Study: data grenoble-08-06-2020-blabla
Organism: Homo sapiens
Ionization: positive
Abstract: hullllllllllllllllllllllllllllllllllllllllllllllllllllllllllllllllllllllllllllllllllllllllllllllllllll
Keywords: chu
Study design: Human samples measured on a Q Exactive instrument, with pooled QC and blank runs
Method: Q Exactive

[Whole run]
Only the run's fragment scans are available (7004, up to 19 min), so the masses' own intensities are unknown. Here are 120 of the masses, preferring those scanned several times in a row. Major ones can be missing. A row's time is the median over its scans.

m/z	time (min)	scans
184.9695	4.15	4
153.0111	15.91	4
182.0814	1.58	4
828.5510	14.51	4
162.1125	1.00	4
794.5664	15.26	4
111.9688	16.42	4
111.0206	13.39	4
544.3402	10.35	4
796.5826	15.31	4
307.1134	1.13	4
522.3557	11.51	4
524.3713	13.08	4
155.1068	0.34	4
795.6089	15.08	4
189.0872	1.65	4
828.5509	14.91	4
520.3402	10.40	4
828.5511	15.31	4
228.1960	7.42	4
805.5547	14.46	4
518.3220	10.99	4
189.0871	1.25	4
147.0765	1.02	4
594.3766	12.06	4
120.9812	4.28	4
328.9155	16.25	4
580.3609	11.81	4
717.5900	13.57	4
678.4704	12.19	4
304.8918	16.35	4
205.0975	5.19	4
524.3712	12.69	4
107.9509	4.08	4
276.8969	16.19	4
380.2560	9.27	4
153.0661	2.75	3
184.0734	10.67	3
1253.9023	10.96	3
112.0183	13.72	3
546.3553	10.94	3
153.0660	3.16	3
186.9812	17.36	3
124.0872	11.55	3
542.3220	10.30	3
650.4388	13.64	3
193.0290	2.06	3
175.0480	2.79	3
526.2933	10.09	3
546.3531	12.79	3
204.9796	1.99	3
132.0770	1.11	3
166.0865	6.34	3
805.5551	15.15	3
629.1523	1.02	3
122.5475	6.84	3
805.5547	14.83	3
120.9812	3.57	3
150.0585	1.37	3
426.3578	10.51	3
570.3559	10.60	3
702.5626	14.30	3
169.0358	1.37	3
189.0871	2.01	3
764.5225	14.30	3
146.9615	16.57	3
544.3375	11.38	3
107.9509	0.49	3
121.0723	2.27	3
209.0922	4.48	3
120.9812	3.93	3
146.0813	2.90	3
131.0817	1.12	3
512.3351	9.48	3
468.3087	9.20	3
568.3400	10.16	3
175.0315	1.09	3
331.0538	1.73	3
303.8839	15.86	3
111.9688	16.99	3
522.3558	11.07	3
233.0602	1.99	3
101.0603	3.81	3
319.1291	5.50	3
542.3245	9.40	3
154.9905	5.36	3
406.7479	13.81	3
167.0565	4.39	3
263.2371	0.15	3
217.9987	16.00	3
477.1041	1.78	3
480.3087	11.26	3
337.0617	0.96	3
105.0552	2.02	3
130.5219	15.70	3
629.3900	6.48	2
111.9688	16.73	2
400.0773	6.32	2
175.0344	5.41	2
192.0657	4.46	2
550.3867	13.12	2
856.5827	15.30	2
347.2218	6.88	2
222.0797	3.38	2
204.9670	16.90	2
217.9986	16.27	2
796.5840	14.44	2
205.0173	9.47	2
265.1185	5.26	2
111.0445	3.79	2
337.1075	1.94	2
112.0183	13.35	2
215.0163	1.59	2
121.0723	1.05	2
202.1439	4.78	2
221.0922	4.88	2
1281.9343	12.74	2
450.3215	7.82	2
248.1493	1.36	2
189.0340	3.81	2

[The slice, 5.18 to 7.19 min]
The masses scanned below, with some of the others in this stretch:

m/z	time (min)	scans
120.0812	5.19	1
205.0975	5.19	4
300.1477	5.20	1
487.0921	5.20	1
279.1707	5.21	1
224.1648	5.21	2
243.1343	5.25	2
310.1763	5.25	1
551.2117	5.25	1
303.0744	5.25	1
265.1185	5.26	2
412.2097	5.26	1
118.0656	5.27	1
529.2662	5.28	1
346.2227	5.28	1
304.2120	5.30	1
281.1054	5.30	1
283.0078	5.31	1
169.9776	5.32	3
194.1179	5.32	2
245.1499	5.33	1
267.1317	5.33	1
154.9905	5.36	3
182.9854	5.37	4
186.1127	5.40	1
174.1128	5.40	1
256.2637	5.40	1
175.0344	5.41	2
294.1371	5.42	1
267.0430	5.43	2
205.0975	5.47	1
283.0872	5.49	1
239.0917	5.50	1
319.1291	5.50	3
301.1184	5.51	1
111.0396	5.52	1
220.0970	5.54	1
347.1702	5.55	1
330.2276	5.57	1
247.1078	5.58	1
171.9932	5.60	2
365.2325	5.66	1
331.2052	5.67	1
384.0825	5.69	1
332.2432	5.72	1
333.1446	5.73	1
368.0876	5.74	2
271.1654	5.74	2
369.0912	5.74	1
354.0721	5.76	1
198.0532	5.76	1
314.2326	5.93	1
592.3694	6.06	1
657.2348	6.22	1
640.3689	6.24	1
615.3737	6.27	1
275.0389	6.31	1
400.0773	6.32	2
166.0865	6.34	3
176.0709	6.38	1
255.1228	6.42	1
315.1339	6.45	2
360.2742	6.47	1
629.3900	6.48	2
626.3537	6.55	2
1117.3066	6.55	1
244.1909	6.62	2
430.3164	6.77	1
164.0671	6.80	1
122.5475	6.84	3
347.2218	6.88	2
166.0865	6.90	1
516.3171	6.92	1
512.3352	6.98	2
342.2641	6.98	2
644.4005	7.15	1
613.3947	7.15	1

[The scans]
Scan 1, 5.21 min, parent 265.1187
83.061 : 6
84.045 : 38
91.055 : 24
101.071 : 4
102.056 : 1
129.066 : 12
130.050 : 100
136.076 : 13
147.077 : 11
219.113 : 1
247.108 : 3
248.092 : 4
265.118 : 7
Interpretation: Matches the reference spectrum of Phenylacetylglutamine. Formula C13H16N2O4, ion [M+H]+, structure NC(=O)CCC(NC(=O)Cc1ccccc1)C(=O)O.
Peaks:
  83.061 C4H7N2+
  84.045 C4H6NO+
  91.055 C7H7+ benzyl/tropylium
  101.071 C4H9N2O+
  102.056 C4H8NO2+
  129.066 C5H9N2O2+
  130.050 C5H8NO3+ (piece *C(CCC(N)=O)C(=O)O)
  136.076 C8H10NO+ (piece *NC(=O)Cc1ccccc1)
  147.077 C5H11N2O3+ (piece *NC(CCC(N)=O)C(=O)O)
  219.113 C12H15N2O2+ (loss of CH2O2)
  265.118 precursor

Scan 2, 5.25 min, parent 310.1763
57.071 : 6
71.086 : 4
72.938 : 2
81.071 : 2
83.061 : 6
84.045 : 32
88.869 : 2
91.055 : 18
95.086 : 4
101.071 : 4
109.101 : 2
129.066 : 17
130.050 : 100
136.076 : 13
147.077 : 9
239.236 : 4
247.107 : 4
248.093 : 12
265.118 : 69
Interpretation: Ion C15H24N3O4+, likely [M+NH4]+ of C15H20N2O4; structure open. Confidence 0.80.
Peaks:
  57.071 C4H9+
  83.061 C4H7N2+
  84.045 C4H6NO+
  91.055 C7H7+
  101.071 C4H9N2O+
  129.066 C5H9N2O2+
  130.050 C5H8NO3+
  136.076 C8H10NO+
  147.077 C5H11N2O3+
Ranked candidates for C15H20N2O4 [M+NH4]+:
  Phenyl-butyryl-glutamine, NC(=O)CCC(NC(=O)CCCc1ccccc1)C(=O)O (14%)
  other (86%)

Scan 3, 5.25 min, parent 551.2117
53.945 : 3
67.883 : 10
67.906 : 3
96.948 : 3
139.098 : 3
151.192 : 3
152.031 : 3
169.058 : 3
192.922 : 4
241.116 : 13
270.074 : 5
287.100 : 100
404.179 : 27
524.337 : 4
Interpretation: Elutes with scan 1, and the two masses fit one molecule, C13H16N2O4, as [M+H]+ there and [2M+Na]+ here. [2M+Na]+ of C13H16N2O4, probably Phenylacetylglutamine, NC(=O)CCC(NC(=O)Cc1ccccc1)C(=O)O. Another ion of the same compound would help confirm this. Confidence 0.89.
Peaks:
  270.074 C10H12N3O6+
  287.100 C10H15N4O6+

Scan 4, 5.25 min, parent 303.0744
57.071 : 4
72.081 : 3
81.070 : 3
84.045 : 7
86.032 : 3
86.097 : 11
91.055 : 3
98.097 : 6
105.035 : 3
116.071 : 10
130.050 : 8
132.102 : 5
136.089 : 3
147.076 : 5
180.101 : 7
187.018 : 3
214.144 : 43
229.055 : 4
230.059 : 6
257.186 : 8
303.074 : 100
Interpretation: Comes out with scan 1, and together they fit one molecule, C13H16N2O4, as [M+H]+ there and [M+K]+ here. So this ion is probably C13H16KN2O4+.

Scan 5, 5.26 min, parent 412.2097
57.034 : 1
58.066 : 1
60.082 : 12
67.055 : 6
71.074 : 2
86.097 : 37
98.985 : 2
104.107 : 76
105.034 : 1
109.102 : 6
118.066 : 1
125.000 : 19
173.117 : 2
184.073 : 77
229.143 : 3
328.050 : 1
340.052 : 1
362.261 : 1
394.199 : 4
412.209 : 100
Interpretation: A weak lead: LPC 9:1;O, C17H34NO8P, [M+H]+. Confidence 0.76.
Peaks:
  60.082 C3H10N+
  67.055 C5H7+
  86.097 C5H12N+
  104.107 C5H14NO+
  109.102 C8H13+
  125.000 C2H6O4P+
  184.073 C5H15NO4P+
  412.209 precursor

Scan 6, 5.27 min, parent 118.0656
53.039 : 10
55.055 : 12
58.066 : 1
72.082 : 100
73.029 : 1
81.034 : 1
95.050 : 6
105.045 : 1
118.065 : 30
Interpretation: Composition C8H8N+; not identified further. Some main peaks are unassigned, so the spectrum may be mixed.

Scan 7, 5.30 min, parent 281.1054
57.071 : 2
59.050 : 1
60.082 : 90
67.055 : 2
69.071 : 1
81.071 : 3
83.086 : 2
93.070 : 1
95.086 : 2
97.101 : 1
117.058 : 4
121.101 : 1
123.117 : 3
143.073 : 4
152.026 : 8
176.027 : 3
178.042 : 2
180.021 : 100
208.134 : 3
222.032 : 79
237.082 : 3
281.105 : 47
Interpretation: Ion C14H18ClN2O2+, likely [M]+ of C14H18ClN2O2; structure open. Confidence 0.83.
Peaks:
  60.082 C3H10N+
  152.026 C8H7ClN+
  180.021 C9H7ClNO+
  281.105 precursor
Ranked candidates for C14H18ClN2O2 [M]+:
  C[N+](C)(C)C(Cc1c[nH]c2ccc(Cl)cc12)C(=O)O (in silico) (7%)
  C[N+](C)(C)C(Cc1c[nH]c2c(Cl)cccc12)C(=O)O (in silico) (5%)
  other (88%)

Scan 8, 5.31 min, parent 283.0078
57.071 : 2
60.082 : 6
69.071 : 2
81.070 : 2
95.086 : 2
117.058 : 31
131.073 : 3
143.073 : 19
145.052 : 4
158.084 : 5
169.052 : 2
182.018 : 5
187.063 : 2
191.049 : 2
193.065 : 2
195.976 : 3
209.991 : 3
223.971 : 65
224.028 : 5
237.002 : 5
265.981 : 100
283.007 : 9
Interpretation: Composition C11H12BrN2O2+; not identified further. Confidence 1.00. Likely class: Indoles and derivatives.
Peaks:
  117.058 C8H7N+•
  143.073 C10H9N+•
  223.971 C9H7BrNO+ (loss of C2H5NO)
  237.002 C10H10BrN2+ (loss of CH2O2)
  283.007 precursor

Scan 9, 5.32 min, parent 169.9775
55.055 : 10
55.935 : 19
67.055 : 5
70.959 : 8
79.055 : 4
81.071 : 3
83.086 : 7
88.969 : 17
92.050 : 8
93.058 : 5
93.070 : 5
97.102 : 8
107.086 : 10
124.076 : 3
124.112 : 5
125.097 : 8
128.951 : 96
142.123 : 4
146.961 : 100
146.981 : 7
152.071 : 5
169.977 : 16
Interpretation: Reads as iron adduct ion (FeC4H6N2O2+). Confidence 0.94.

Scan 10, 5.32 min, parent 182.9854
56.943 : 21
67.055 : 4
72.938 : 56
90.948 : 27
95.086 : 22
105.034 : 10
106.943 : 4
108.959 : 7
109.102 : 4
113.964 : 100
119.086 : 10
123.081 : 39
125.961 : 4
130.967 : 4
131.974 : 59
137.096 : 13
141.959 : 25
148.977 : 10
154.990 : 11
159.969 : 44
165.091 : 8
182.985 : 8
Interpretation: Reads as inorganic or metal-containing ion. This scan alone may not settle the call. Confidence 0.78.

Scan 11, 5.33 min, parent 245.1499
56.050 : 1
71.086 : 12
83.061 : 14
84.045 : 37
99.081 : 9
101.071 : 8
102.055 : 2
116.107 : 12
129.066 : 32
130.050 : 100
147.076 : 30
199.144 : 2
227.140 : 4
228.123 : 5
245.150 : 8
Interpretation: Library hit: CCCCCC(=O)NC(CCC(N)=O)C(=O)O; C11H20N2O4; [M+H]+.
Peaks:
  71.086 C5H11+ (piece *CCCCC)
  83.061 C4H7N2+
  84.045 C4H6NO+
  99.081 C6H11O+ (piece *C(=O)CCCCC)
  101.071 C4H9N2O+
  102.055 C4H8NO2+
  116.107 C6H14NO+ (piece *NC(=O)CCCCC)
  129.066 C5H9N2O2+
  130.050 C5H8NO3+ (piece *C(CCC(N)=O)C(=O)O)
  147.076 C5H11N2O3+ (piece *NC(CCC(N)=O)C(=O)O)
  227.140 C11H19N2O3+ (loss of H2O)
  228.123 C11H18NO4+ (loss of NH3)
  245.150 precursor

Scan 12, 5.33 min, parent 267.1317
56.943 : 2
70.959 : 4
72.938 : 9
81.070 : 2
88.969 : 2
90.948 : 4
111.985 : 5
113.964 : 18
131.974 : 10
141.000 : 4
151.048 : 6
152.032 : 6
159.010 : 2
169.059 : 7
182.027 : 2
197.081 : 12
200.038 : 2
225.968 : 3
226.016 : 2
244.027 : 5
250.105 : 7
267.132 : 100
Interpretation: Comes out with scan 11, and the two masses fit one molecule, C11H20N2O4, as [M+H]+ there and [M+Na]+ here. The ion is then C11H20N2NaO4+.

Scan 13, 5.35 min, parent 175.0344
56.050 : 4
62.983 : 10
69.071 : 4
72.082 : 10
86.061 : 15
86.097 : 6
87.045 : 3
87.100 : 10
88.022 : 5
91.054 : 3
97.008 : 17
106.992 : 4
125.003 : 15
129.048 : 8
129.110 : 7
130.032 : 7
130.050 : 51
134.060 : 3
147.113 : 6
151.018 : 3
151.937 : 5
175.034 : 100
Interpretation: Unknown.

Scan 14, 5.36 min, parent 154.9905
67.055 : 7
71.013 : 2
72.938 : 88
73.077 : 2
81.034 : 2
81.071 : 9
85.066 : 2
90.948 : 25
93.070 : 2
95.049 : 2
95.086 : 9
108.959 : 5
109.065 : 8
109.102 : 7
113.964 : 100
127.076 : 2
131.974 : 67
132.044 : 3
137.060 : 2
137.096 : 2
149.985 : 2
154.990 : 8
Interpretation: Reads as inorganic or metal-containing ion. Confidence 0.80.

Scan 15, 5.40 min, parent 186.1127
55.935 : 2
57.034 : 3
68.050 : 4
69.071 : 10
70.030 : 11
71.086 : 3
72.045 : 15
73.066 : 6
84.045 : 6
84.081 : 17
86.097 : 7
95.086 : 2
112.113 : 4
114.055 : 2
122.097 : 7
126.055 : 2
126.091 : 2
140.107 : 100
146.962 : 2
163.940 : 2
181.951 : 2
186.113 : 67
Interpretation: Ion C9H16NO3+, likely [M+H]+ of C9H15NO3; structure open. Confidence 0.89. Likely class: Carboxylic acids and derivatives.
Peaks:
  68.050 C4H6N+
  69.071 C5H9+
  70.030 C3H4NO+
  72.045 C3H6NO+
  73.066 C4H9O+
  84.045 C4H6NO+
  84.081 C5H10N+
  86.097 C5H12N+
  112.113 C7H14N+ (loss of C2H2O3)
  122.097 C8H12N+ (loss of CH2O2 + H2O)
  140.107 C8H14NO+ (loss of CH2O2)
  186.113 precursor

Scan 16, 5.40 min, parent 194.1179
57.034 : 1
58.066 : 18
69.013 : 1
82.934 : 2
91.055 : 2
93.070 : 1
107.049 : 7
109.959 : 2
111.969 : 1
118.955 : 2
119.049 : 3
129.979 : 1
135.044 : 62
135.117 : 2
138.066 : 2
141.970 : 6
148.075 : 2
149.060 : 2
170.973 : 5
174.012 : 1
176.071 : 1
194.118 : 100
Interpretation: [M]+ of C11H16NO2; best candidate, uncertain: (4-carboxyphenyl)methyl-trimethylazanium, C[N+](C)(C)Cc1ccc(C(=O)O)cc1. Confidence 0.55.
Peaks:
  58.066 C3H8N+
  107.049 C7H7O+ (loss of C4H9NO)
  119.049 C8H7O+ (loss of C3H9NO)
  135.044 C8H7O2+ (loss of C3H9N)
  194.118 precursor
Ranked candidates for C11H16NO2 [M]+:
  (4-carboxyphenyl)methyl-trimethylazanium, C[N+](C)(C)Cc1ccc(C(=O)O)cc1 (55%)
  (3-carboxyphenyl)methyl-trimethylazanium, C[N+](C)(C)Cc1cccc(C(=O)O)c1 (6%)
  other (39%)

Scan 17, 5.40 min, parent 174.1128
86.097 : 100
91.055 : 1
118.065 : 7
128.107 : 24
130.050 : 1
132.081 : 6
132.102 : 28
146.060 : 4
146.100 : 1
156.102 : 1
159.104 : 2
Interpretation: Tentatively N-acetyl-l-leucine, CC(=O)NC(CC(C)C)C(=O)O or a related isomer (C8H15NO3, [M+H]+). Confidence 0.62.
Peaks:
  86.097 C5H12N+ (loss of C3H4O3)
  128.107 C7H14NO+ (loss of CH2O2)
  132.102 C6H14NO2+ (loss of C2H2O)

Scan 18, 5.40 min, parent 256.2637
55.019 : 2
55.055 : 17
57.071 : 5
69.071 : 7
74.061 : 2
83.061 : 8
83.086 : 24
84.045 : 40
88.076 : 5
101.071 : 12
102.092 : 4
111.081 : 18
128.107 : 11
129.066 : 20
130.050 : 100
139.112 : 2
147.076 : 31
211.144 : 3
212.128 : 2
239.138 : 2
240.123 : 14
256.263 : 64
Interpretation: Composition C16H34NO+; not identified further. Some main peaks are unassigned, so the spectrum may be mixed.

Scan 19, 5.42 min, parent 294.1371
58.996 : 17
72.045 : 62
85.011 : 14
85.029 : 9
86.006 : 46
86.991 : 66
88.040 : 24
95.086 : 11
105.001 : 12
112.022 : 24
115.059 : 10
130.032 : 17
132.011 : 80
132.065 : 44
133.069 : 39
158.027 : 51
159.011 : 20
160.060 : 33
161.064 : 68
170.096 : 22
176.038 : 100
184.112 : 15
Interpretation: Tentative composition C12H24NO5S+. Another ion of the same compound would help confirm this. Confidence 0.61.
Peaks:
  58.996 C2H3S+
  72.045 C3H6NO+
  85.011 C4H5S+
  85.029 C4H5O2+
  86.006 C3H4NS+
  86.991 C3H3OS+
  88.040 C3H6NO2+
  95.086 C7H11+
  105.001 C3H5O2S+
  112.022 C5H6NS+
  115.059 C6H11S+
  130.032 C5H8NOS+
  132.011 C4H6NO2S+
  132.065 C5H10NO3+
  133.069 C6H13OS+
  158.027 C6H8NO2S+
  159.011 C6H7O3S+
  160.060 C6H10NO4+
  161.064 C7H13O2S+
  176.038 C6H10NO3S+

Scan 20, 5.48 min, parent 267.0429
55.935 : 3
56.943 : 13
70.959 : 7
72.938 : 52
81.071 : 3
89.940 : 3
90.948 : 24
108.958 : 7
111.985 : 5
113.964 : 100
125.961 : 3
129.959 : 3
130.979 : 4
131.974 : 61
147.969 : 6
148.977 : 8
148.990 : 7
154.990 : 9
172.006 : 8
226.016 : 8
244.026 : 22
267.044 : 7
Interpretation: Reads as inorganic or metal-containing ion. Confidence 0.80.

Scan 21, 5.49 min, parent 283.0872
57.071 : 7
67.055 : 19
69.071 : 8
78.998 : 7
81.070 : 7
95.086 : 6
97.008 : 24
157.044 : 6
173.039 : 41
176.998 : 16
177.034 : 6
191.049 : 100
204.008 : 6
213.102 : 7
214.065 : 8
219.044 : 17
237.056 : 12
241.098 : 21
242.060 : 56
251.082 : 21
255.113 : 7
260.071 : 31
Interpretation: By mass alone: 81.070 C6H9+, 69.071 C5H9+.

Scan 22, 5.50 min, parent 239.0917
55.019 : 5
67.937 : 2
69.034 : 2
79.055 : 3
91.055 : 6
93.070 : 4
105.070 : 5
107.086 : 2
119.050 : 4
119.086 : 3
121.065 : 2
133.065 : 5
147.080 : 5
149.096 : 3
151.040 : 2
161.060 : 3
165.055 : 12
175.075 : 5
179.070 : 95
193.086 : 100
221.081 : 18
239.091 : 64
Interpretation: Ion C12H15O5+, likely [M+H]+ of C12H14O5; structure open. Confidence 0.80.
Peaks:
  55.019 C3H3O+
  91.055 C7H7+
  105.070 C8H9+
  133.065 C9H9O+
  147.080 C10H11O+ (loss of C2H4O4)
  165.055 C9H9O3+ (loss of C3H6O2)
  175.075 C11H11O2+ (loss of CH2O2 + H2O)
  179.070 C10H11O3+ (loss of C2H4O2)
  193.086 C11H13O3+ (loss of CH2O2)
  239.091 precursor
Ranked candidates for C12H14O5 [M+H]+:
  3-carboxy-4-methyl-5-propylene-2-furanpropanoic acid, CC=Cc1oc(CCC(=O)O)c(C(=O)O)c1C (40%)
  3,4-dimethyl-5-carboxyethyl-2-furanacrylic acid, Cc1c(C=CC(=O)O)oc(CCC(=O)O)c1C (5%)
  other (55%)

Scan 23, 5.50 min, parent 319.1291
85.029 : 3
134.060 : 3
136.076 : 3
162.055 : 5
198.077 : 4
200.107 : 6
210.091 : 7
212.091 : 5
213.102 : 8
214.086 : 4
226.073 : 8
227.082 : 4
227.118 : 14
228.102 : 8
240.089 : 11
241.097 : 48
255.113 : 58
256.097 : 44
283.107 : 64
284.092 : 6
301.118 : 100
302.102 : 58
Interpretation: Composition C16H19N2O5+; not identified further.

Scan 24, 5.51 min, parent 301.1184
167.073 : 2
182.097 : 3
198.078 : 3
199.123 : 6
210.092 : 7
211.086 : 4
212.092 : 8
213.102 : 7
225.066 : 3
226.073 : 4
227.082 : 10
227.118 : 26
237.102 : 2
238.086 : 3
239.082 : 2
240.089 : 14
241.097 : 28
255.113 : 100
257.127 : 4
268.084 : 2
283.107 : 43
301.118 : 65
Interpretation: Tentative composition C16H17N2O4+. This scan alone may not settle the call.

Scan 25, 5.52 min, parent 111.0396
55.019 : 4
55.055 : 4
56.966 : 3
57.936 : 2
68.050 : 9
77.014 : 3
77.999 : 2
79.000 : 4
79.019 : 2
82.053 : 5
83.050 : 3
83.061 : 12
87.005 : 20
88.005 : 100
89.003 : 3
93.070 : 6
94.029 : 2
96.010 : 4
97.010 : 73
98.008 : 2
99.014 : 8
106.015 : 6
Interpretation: No annotation.

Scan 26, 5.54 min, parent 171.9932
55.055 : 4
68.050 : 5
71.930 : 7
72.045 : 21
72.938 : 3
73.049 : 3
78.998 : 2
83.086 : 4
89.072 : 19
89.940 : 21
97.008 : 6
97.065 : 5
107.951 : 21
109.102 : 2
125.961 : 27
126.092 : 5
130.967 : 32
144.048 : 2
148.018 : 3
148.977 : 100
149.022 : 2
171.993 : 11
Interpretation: Reads as iron adduct ion (FeC4H8N2O2+). Confidence 0.90.

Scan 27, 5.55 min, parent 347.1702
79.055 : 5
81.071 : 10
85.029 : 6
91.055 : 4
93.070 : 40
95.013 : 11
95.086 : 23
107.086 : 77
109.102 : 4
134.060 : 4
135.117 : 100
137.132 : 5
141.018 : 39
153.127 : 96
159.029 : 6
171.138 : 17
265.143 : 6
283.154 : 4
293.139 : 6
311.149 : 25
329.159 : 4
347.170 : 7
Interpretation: Ion C16H27O8+, likely [M+H]+ of C16H26O8; structure open. Confidence 0.85.
Peaks:
  79.055 C6H7+
  81.071 C6H9+
  85.029 C4H5O2+
  91.055 C7H7+
  93.070 C7H9+
  95.013 C5H3O2+
  95.086 C7H11+
  107.086 C8H11+
  135.117 C10H15+
  137.132 C10H17+
  141.018 C6H5O4+
  153.127 C10H17O+
  159.029 C6H7O5+
  171.138 C10H19O2+
  347.170 precursor

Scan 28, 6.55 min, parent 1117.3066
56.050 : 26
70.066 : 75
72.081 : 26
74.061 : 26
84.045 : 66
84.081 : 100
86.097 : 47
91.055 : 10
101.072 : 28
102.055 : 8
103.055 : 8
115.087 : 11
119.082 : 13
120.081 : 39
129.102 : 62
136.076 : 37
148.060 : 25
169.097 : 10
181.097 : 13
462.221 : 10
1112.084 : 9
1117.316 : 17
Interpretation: By mass alone: 136.076 C8H10NO+, 129.102 C6H13N2O+, 120.081 C8H10N+, 119.082 C4H11N2O2+, 115.087 C5H11N2O+, 103.055 C8H7+, 102.055 C4H8NO2+, 101.072 C4H9N2O+, 91.055 C7H7+, 86.097 C5H12N+, 84.081 C5H10N+, 84.045 C4H6NO+, 74.061 C3H8NO+, 72.081 C4H10N+, 70.066 C4H8N+. Possible markers: 136.076 (tyrosine immonium), 120.081 (phenylalanine immonium), 86.097 (leucine or isoleucine immonium).

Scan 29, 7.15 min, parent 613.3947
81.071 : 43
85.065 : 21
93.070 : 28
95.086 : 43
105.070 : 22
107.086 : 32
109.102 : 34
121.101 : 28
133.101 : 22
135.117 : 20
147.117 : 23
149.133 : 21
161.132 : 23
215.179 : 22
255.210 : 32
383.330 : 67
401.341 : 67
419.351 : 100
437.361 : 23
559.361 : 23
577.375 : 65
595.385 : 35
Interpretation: Tentative composition C33H57O10+. Confidence 0.80.
Peaks:
  81.071 C6H9+
  85.065 C5H9O+
  93.070 C7H9+
  95.086 C7H11+
  105.070 C8H9+
  107.086 C8H11+
  109.102 C8H13+
  121.101 C9H13+
  133.101 C10H13+
  135.117 C10H15+
  147.117 C11H15+
  149.133 C11H17+
  161.132 C12H17+
  215.179 C16H23+
  577.375 C33H53O8+ (loss of 2 H2O)
  595.385 C33H55O9+ (loss of H2O)
Ranked candidates for C33H56O10 [M+H]+:
  cholestane-3,7,12,25-tetrol-3-glucuronide, CC(CCCC(C)(C)O)C1CCC2C3C(O)CC4CC(OC5OC(C(=O)O)C(O)C(O)C5O)CCC4(C)C3CC(O)C12C (15%)
  CC(C)CC(CC(C)C1CCC2C3C(O)CC4CC(O)CCC4(C)C3CC(O)C12C)OC1OC(C(=O)O)C(O)C(O)C1O (6%)
  other (79%)

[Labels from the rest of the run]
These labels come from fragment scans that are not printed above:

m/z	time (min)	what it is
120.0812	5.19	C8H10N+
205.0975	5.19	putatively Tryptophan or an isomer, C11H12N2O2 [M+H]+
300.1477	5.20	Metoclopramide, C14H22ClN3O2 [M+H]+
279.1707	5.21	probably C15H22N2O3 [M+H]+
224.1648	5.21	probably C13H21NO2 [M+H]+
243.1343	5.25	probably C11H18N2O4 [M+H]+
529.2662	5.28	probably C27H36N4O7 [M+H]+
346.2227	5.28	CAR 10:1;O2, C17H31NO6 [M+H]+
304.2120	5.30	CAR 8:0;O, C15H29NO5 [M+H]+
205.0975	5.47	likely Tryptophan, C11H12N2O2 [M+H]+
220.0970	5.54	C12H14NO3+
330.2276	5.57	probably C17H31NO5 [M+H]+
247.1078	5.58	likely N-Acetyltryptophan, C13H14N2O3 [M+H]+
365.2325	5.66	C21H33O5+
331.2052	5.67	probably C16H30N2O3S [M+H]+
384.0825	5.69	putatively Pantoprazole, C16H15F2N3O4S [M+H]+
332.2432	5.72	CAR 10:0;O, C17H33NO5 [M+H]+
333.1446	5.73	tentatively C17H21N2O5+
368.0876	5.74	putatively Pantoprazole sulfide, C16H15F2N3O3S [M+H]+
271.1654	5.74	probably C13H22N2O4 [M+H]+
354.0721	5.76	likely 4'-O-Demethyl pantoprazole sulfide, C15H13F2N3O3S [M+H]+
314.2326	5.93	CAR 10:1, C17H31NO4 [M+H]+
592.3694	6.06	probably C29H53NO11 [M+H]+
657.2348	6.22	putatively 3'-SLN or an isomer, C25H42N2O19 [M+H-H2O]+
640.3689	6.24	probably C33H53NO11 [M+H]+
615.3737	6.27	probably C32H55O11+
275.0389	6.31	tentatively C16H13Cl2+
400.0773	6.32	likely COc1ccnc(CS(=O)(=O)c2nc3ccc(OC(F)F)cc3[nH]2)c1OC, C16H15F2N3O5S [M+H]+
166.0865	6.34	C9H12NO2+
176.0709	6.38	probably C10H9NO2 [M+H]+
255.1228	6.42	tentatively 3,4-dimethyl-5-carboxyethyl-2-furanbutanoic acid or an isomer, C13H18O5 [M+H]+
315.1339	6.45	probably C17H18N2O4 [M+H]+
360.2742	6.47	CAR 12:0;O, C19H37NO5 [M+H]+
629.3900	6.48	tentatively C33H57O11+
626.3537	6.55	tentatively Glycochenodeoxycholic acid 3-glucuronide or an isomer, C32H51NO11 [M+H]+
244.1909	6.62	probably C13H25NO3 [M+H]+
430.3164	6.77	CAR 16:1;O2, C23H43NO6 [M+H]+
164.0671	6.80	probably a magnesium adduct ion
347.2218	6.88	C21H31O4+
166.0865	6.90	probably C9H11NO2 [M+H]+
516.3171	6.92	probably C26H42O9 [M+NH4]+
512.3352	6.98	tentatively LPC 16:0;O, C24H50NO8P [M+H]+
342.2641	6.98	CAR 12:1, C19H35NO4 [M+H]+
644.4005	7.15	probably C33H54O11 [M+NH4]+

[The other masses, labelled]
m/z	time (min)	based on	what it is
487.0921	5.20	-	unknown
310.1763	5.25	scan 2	probably C15H20N2O4 [M+NH4]+
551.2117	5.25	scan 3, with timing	probably [2M+Na]+ of the molecule that gives 265.1185 (putatively Phenylacetylglutamine)
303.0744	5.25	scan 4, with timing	probably [M+K]+ of the molecule that gives 265.1185 (putatively Phenylacetylglutamine)
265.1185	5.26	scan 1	putatively Phenylacetylglutamine, C13H16N2O4 [M+H]+
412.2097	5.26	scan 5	tentatively LPC 9:1;O, C17H34NO8P [M+H]+
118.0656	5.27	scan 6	probably C8H8N+ (the spectrum may be mixed)
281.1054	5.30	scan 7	probably C14H18ClN2O2 [M]+
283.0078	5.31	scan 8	C11H12BrN2O2+
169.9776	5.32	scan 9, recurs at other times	probably an iron adduct ion (perhaps background, or a peak's tail)
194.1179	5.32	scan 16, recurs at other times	tentatively (4-carboxyphenyl)methyl-trimethylazanium, C11H16NO2 [M]+, usually a lab contaminant (perhaps background, or a peak's tail)
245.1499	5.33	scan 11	putatively CCCCCC(=O)NC(CCC(N)=O)C(=O)O, C11H20N2O4 [M+H]+
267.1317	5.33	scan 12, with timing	probably [M+Na]+ of the molecule that gives 245.1499 (putatively CCCCCC(=O)NC(CCC(N)=O)C(=O)O)
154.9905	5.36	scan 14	probably an inorganic or metal-containing ion
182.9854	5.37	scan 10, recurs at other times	probably an inorganic or metal-containing ion (perhaps background, or a peak's tail)
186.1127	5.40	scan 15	probably C9H15NO3 [M+H]+
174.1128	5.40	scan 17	tentatively N-acetyl-l-leucine or an isomer, C8H15NO3 [M+H]+
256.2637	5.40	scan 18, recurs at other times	probably C16H34NO+ (the spectrum may be mixed) (perhaps background, or a peak's tail)
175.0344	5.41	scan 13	unknown
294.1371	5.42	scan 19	tentatively C12H24NO5S+
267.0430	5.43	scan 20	probably an inorganic or metal-containing ion
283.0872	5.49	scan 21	unknown
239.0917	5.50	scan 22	probably C12H14O5 [M+H]+
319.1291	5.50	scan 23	probably C16H19N2O5+
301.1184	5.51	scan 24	tentatively C16H17N2O4+
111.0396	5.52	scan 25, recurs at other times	unknown (perhaps background, or a peak's tail)
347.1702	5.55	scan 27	probably C16H26O8 [M+H]+
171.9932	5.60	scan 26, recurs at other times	probably an iron adduct ion (perhaps background, or a peak's tail)
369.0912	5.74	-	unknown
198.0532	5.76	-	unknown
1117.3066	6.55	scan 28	unknown
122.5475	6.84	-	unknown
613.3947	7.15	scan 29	tentatively C33H57O10+

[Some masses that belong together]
- At 5.26 min, 3 masses probably come from one molecule, putatively Phenylacetylglutamine (C13H16N2O4): 265.1185 [M+H]+, 303.0744 [M+K]+ and 551.2117 [2M+Na]+.
- At 5.33 min, 2 masses probably come from one molecule, putatively CCCCCC(=O)NC(CCC(N)=O)C(=O)O (C11H20N2O4): 245.1499 [M+H]+ and 267.1317 [M+Na]+.